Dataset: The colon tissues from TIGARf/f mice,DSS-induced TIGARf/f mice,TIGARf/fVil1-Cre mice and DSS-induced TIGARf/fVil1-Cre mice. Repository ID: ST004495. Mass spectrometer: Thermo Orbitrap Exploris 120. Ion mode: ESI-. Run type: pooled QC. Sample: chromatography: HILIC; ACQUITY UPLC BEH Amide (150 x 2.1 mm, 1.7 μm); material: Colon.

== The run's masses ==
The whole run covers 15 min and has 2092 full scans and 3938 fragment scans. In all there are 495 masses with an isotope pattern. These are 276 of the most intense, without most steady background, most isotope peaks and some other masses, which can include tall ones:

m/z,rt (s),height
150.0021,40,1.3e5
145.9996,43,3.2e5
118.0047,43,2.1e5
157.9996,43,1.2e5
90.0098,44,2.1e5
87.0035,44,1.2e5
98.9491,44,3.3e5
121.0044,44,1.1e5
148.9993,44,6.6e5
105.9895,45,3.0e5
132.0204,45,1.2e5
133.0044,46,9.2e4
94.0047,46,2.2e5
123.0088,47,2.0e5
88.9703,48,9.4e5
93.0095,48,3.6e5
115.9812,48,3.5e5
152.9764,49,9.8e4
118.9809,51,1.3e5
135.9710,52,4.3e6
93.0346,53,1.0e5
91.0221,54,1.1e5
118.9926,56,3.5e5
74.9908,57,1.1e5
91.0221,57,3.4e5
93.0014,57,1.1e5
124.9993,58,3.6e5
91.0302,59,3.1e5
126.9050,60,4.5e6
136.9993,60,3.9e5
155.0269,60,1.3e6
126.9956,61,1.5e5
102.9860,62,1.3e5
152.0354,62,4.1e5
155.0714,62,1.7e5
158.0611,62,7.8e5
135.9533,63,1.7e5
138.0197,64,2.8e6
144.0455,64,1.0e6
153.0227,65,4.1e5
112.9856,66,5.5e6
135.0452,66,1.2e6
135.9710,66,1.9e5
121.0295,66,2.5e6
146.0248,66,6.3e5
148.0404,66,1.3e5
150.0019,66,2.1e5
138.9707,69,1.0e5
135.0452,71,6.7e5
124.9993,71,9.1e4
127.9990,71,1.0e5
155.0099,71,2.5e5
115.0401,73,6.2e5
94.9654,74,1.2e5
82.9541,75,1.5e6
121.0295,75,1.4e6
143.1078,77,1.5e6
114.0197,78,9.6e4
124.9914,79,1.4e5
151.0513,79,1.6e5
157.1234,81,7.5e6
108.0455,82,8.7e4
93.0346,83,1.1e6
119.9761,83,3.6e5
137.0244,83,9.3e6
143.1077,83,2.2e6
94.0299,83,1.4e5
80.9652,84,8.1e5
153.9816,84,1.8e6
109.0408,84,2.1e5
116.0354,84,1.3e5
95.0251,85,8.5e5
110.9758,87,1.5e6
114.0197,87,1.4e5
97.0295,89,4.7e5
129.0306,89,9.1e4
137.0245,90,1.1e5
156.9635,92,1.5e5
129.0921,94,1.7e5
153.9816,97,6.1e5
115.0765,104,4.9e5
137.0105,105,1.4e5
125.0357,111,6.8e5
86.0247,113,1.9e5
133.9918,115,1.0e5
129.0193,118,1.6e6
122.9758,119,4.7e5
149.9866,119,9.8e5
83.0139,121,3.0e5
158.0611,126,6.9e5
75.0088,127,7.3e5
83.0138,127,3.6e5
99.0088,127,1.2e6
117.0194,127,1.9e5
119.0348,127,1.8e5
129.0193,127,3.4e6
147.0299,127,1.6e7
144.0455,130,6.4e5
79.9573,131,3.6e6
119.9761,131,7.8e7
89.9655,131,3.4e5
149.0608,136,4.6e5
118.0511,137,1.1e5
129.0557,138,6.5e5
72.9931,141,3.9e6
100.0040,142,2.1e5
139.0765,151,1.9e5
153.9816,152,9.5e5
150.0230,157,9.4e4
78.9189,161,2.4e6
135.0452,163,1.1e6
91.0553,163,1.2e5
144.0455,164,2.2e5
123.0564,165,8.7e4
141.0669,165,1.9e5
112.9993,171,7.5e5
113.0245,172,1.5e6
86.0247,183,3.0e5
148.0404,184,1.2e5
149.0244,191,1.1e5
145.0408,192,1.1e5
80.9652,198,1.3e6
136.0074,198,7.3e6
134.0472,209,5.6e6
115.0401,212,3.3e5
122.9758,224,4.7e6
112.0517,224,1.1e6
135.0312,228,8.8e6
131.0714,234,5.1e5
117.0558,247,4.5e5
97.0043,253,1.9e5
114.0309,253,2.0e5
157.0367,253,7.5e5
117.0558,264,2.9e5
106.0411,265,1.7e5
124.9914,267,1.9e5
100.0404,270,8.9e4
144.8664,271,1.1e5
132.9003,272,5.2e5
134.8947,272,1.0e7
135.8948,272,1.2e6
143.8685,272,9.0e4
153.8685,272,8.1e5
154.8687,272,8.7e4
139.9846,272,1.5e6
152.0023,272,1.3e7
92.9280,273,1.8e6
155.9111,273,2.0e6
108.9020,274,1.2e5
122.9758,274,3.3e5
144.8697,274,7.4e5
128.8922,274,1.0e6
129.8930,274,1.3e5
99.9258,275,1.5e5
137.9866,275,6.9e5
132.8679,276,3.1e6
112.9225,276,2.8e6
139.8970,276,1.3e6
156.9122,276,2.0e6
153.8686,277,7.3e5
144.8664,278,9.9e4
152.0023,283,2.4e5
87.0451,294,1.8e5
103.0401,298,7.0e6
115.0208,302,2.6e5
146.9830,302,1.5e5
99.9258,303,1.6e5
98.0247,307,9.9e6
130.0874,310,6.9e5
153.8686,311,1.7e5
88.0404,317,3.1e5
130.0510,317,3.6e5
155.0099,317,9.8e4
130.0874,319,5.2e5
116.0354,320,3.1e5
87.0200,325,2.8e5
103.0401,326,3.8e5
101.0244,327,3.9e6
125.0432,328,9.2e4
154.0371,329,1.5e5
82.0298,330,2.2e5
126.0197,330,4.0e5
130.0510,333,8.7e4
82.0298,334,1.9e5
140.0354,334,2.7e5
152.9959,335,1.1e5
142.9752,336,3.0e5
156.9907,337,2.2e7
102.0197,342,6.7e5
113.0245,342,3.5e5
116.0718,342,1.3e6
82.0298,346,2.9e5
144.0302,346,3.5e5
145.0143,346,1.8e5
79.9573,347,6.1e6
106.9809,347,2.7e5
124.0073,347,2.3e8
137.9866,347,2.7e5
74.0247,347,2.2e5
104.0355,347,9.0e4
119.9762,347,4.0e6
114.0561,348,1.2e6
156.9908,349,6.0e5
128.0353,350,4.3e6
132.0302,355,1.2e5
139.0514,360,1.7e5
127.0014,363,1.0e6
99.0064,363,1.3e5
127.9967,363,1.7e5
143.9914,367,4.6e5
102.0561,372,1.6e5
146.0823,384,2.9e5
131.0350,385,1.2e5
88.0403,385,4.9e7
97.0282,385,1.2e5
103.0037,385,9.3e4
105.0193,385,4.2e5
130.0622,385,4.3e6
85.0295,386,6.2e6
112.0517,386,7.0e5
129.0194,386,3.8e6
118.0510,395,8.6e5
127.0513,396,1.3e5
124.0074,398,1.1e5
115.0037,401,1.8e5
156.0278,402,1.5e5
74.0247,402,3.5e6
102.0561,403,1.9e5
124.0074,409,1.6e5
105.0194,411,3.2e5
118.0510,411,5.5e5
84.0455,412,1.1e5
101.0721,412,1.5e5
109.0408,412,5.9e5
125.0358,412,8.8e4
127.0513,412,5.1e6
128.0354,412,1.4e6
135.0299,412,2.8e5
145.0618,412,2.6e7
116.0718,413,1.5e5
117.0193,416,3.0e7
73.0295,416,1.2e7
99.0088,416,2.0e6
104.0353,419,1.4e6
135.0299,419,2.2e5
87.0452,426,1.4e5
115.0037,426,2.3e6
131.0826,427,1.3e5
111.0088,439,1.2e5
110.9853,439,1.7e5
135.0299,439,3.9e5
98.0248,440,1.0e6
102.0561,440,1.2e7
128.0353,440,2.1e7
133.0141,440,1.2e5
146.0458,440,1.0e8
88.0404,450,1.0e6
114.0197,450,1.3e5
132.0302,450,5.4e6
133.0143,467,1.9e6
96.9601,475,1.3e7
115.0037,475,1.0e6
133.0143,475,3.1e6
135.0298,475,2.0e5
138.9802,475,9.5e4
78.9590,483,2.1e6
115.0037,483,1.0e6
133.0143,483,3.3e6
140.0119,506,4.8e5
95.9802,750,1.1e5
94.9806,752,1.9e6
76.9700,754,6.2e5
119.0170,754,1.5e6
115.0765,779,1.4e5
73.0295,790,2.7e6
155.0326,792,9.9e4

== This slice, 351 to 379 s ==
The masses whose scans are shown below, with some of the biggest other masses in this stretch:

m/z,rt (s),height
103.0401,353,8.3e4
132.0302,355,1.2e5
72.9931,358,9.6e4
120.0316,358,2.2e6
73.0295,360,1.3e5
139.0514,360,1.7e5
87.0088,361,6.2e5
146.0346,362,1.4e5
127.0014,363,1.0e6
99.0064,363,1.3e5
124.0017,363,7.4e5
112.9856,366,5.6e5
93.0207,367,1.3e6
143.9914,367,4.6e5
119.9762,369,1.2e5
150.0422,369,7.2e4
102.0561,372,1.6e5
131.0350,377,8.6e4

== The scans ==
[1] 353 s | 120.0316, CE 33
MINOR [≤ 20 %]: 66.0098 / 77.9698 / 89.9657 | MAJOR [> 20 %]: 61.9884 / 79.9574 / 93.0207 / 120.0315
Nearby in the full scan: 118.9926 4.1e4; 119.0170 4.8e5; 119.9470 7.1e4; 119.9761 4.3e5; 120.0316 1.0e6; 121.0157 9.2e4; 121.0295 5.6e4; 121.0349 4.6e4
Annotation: Tentative composition C4H2N5-.

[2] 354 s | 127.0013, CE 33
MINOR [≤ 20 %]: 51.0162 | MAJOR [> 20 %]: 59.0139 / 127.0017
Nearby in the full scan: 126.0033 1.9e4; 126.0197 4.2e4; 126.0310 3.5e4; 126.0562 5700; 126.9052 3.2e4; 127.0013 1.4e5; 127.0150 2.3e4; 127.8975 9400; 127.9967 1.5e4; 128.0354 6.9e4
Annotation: [M+Na-2H]- of C3H6O4, probably Glyceric acid, O=C(O)C(O)CO. (p = 0.80). Likely class: Organooxygen compounds. Another ion of the same compound would help confirm this.
Peak assignments:
  127.0017 C3H4NaO4- (precursor)
  59.0139 C2H3O2- acetate or sugar cross-ring ion

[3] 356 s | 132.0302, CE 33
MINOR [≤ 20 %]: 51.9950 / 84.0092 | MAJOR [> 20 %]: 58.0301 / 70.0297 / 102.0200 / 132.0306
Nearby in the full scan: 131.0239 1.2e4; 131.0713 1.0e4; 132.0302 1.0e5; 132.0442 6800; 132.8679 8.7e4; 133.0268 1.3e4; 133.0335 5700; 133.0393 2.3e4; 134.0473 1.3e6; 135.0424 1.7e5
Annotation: Ion formula C4H6NO4-; adduct and structure open. (p = 1.00). Likely class: Carboxylic acids and derivatives.
Peak assignments:
  132.0306 C4H6NO4- (precursor)
  102.0200 C3H4NO3- (loss of CH2O)
  84.0092 C3H2NO2- (loss of CH4O2)
  70.0297 C3H4NO- (loss of CH2O3)
  58.0301 C2H4NO- (loss of C2H2O3)

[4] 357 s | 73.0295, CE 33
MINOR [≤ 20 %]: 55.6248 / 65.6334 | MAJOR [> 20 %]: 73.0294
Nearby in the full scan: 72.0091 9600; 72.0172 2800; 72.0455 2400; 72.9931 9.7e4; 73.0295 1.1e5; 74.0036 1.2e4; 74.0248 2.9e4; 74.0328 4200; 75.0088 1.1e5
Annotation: Ion formula C3H5O2-; adduct and structure open. May be an in-source fragment.

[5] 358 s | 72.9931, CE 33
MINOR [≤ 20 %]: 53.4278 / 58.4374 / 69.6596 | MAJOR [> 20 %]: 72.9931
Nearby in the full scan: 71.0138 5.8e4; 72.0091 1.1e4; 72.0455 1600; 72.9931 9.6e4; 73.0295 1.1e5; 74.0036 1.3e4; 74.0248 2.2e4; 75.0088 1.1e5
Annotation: Tentative composition C2HO3-. May be an in-source fragment. The spectrum may be mixed.

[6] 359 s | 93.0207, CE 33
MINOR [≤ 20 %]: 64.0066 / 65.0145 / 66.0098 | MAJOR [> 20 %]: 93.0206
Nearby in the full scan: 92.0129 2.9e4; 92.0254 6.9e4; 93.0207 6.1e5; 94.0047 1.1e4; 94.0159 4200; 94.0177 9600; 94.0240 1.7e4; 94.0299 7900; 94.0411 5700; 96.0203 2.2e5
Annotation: Ion C3HN4-, likely [M-H]- of C3H2N4; structure open.

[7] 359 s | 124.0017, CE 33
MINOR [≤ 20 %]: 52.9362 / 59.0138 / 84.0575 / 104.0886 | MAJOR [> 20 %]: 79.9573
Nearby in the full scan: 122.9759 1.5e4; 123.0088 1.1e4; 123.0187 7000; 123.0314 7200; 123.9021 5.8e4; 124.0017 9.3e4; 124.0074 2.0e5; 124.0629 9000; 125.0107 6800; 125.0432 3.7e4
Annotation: Likely inorganic or metal-containing ion. (p = 0.65) The spectrum may be mixed.

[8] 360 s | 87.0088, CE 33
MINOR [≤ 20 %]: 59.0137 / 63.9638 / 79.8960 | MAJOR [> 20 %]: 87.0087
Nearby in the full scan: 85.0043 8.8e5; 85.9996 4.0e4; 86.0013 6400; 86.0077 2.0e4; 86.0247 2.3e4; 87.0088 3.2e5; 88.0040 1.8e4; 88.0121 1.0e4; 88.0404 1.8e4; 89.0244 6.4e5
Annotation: Ion C3H3O3-, likely [M-H]- of C3H4O3; structure open.

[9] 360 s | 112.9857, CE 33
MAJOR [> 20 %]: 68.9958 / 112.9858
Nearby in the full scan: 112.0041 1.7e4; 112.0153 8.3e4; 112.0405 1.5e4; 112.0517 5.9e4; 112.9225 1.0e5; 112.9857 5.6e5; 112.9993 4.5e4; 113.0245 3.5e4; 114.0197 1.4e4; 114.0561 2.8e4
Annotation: [M-H]- of C2HF3O2; a weak lead is Trifluoroacetic acid, O=C(O)C(F)(F)F or something close to it. (p = 0.52). Likely class: Carboxylic acids and derivatives.
Peak assignments:
  112.9858 C2F3O2- (precursor)
  68.9958 CF3- (loss of CO2)
Chance of each structure for C2HF3O2 [M-H]-:
  Trifluoroacetic acid, O=C(O)C(F)(F)F: 0.49
  other: 0.51

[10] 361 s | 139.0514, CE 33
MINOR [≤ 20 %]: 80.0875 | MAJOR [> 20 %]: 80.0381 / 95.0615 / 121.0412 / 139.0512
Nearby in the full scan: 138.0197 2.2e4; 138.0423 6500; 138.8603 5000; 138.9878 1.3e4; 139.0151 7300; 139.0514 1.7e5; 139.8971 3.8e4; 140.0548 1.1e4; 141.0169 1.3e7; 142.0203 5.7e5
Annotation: [M-H]- of C6H8N2O2, probably imidazole propionate, O=C(O)CCc1c[nH]cn1. (p = 0.84). Likely class: Azoles.
Peak assignments:
  139.0512 C6H7N2O2- (precursor)
  121.0412 C6H5N2O- (loss of H2O)
  95.0615 C5H7N2- (loss of CO2)
  80.0381 C4H4N2-•
Chance of each structure for C6H8N2O2 [M-H]-:
  imidazole propionate, O=C(O)CCc1c[nH]cn1: 0.84
  2-(1,2-dihydropyrazin-2-yl)acetic acid, O=C(O)CC1C=NC=CN1: 0.04
  other: 0.12

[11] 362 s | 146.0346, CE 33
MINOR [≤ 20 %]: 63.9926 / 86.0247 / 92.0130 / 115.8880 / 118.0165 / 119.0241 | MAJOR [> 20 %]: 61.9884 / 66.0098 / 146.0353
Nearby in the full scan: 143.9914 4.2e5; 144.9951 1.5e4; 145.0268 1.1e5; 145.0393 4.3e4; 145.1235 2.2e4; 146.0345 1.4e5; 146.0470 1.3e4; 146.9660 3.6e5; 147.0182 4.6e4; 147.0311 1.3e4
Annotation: Neutral losses: HCN to 119.0241. By mass alone: 86.0247 C3H4NO2-.

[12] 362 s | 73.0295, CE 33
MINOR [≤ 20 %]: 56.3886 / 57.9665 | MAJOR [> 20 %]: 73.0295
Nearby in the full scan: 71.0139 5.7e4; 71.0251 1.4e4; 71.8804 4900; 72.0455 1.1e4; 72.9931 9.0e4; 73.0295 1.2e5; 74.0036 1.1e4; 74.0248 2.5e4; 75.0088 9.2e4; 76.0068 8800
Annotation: Ion formula C3H5O2-; adduct and structure open. May be an in-source fragment.

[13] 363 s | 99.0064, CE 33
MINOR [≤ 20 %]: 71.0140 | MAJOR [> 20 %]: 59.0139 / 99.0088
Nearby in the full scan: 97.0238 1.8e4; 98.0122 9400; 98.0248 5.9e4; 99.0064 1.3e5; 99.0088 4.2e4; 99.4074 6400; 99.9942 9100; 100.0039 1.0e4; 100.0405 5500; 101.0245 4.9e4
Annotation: Ion C4H3O3-, likely [M-H]- of C4H4O3; structure open. (p = 0.84).
Peak assignments:
  99.0088 C4H3O3- (precursor)
  71.0140 C3H3O2- (loss of CO)

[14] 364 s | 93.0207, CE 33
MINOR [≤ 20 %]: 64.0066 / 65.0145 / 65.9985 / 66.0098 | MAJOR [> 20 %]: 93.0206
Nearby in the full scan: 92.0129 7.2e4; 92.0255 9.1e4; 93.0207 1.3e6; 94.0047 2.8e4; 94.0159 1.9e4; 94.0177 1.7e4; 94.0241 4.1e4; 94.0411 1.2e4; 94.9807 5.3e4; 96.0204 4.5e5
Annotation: Ion C3HN4-, likely [M-H]- of C3H2N4; structure open.

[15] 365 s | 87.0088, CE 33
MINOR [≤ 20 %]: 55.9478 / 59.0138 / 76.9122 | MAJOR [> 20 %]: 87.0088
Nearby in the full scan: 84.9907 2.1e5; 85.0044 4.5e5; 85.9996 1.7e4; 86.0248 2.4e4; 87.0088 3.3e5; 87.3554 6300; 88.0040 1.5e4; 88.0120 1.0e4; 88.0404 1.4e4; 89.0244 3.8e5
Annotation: Ion C3H3O3-, likely [M-H]- of C3H4O3; structure open. (p = 0.87).
Peak assignments:
  87.0088 C3H3O3- (precursor)
  59.0138 C2H3O2- (loss of CO)
Chance of each structure for C3H4O3 [M-H]-:
  Pyruvic acid, CC(=O)C(=O)O: 0.13
  other: 0.87

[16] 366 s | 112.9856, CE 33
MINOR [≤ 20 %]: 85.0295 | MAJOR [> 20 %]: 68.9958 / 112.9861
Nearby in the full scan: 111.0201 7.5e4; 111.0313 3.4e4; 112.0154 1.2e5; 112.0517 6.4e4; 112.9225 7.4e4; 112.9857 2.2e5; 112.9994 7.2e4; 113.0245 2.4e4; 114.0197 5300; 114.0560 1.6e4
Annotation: [M-H]- of C2HF3O2; a weak lead is Trifluoroacetic acid, O=C(O)C(F)(F)F or something close to it. (p = 0.52). Likely class: Carboxylic acids and derivatives.
Peak assignments:
  112.9861 C2F3O2- (precursor)
  68.9958 CF3- (loss of CO2)
Chance of each structure for C2HF3O2 [M-H]-:
  Trifluoroacetic acid, O=C(O)C(F)(F)F: 0.49
  other: 0.51

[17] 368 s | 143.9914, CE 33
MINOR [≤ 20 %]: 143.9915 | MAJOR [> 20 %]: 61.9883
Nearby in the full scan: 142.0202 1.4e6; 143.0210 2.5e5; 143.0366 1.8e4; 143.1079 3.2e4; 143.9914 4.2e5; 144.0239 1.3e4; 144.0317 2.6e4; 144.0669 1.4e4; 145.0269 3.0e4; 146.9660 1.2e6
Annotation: Reads as salt cluster ion (C2H3NO5Na-). This scan alone may not settle the call. (p = 0.95)

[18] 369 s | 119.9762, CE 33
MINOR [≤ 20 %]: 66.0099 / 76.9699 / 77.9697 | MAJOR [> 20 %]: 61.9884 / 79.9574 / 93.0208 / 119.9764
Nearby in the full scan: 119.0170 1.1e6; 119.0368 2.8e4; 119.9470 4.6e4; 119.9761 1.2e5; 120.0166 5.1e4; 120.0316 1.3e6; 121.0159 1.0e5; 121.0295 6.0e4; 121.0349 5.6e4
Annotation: Ion formula C2H2NO3S-; adduct and structure open. The spectrum may be mixed.

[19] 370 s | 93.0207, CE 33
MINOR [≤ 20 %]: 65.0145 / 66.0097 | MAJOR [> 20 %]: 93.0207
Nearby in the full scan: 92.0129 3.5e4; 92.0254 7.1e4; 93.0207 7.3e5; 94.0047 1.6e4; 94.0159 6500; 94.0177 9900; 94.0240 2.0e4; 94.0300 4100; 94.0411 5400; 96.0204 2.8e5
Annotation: Ion C3HN4-, likely [M-H]- of C3H2N4; structure open.

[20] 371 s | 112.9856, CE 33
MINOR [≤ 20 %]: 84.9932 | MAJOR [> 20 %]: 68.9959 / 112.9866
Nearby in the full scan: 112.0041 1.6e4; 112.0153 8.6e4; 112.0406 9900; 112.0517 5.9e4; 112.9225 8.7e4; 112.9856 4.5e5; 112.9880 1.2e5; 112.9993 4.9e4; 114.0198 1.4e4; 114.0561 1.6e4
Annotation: [M-H]- of C2HF3O2; best candidate, uncertain: Trifluoroacetic acid, O=C(O)C(F)(F)F. (p = 0.57). Likely class: Carboxylic acids and derivatives.
Peak assignments:
  112.9866 C2F3O2- (precursor)
  68.9959 CF3- (loss of CO2)
Chance of each structure for C2HF3O2 [M-H]-:
  Trifluoroacetic acid, O=C(O)C(F)(F)F: 0.57
  other: 0.43

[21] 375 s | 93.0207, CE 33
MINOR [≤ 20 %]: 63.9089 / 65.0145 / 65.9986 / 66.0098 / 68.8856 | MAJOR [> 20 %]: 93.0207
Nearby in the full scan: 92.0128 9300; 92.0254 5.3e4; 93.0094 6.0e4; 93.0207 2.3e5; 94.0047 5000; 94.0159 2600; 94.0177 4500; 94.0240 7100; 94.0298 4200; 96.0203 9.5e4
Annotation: Ion C3HN4-, likely [M-H]- of C3H2N4; structure open.

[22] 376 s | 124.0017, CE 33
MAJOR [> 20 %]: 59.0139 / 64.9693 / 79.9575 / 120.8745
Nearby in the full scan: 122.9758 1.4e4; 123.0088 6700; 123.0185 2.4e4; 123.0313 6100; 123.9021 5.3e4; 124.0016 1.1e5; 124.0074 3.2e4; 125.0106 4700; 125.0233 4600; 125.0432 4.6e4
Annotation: Likely inorganic or metal-containing ion. (p = 0.65)

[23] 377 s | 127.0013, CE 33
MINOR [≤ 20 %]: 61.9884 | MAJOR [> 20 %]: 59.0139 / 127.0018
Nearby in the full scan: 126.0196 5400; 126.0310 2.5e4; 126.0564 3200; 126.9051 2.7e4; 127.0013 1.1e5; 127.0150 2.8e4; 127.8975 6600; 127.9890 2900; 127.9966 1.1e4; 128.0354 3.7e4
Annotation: [M+Na-2H]- of C3H6O4, probably Glyceric acid, O=C(O)C(O)CO. Another ion of the same compound would help confirm this. (p = 0.79).
Peak assignments:
  127.0018 C3H4NaO4- (precursor)
  59.0139 C2H3O2- acetate or sugar cross-ring ion

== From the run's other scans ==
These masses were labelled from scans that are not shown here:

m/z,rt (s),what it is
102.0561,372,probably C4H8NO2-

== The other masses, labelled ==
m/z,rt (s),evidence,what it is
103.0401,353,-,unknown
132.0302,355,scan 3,C4H6NO4-
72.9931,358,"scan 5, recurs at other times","tentatively C2HO3- (the spectrum may be mixed) (perhaps background, or a peak's tail)"
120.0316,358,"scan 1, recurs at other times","tentatively C4H2N5- (perhaps background, or a peak's tail)"
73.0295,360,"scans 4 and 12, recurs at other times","probably C3H5O2- (perhaps background, or a peak's tail)"
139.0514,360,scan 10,"likely imidazole propionate, C6H8N2O2 [M-H]-"
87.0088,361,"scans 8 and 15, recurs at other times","probably C3H4O3 [M-H]- (perhaps background, or a peak's tail)"
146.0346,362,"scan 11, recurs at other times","unknown (perhaps background, or a peak's tail)"
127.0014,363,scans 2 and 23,"likely Glyceric acid, C3H6O4 [M+Na-2H]-"
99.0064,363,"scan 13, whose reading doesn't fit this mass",unknown
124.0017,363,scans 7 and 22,probably an inorganic or metal-containing ion
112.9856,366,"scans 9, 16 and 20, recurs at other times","tentatively Trifluoroacetic acid or an isomer, C2HF3O2 [M-H]-, usually a lab contaminant (perhaps background, or a peak's tail)"
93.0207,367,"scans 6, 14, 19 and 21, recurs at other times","probably C3H2N4 [M-H]- (perhaps background, or a peak's tail)"
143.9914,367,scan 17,probably a salt cluster ion
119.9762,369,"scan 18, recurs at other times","probably C2H2NO3S- (the spectrum may be mixed) (perhaps background, or a peak's tail)"
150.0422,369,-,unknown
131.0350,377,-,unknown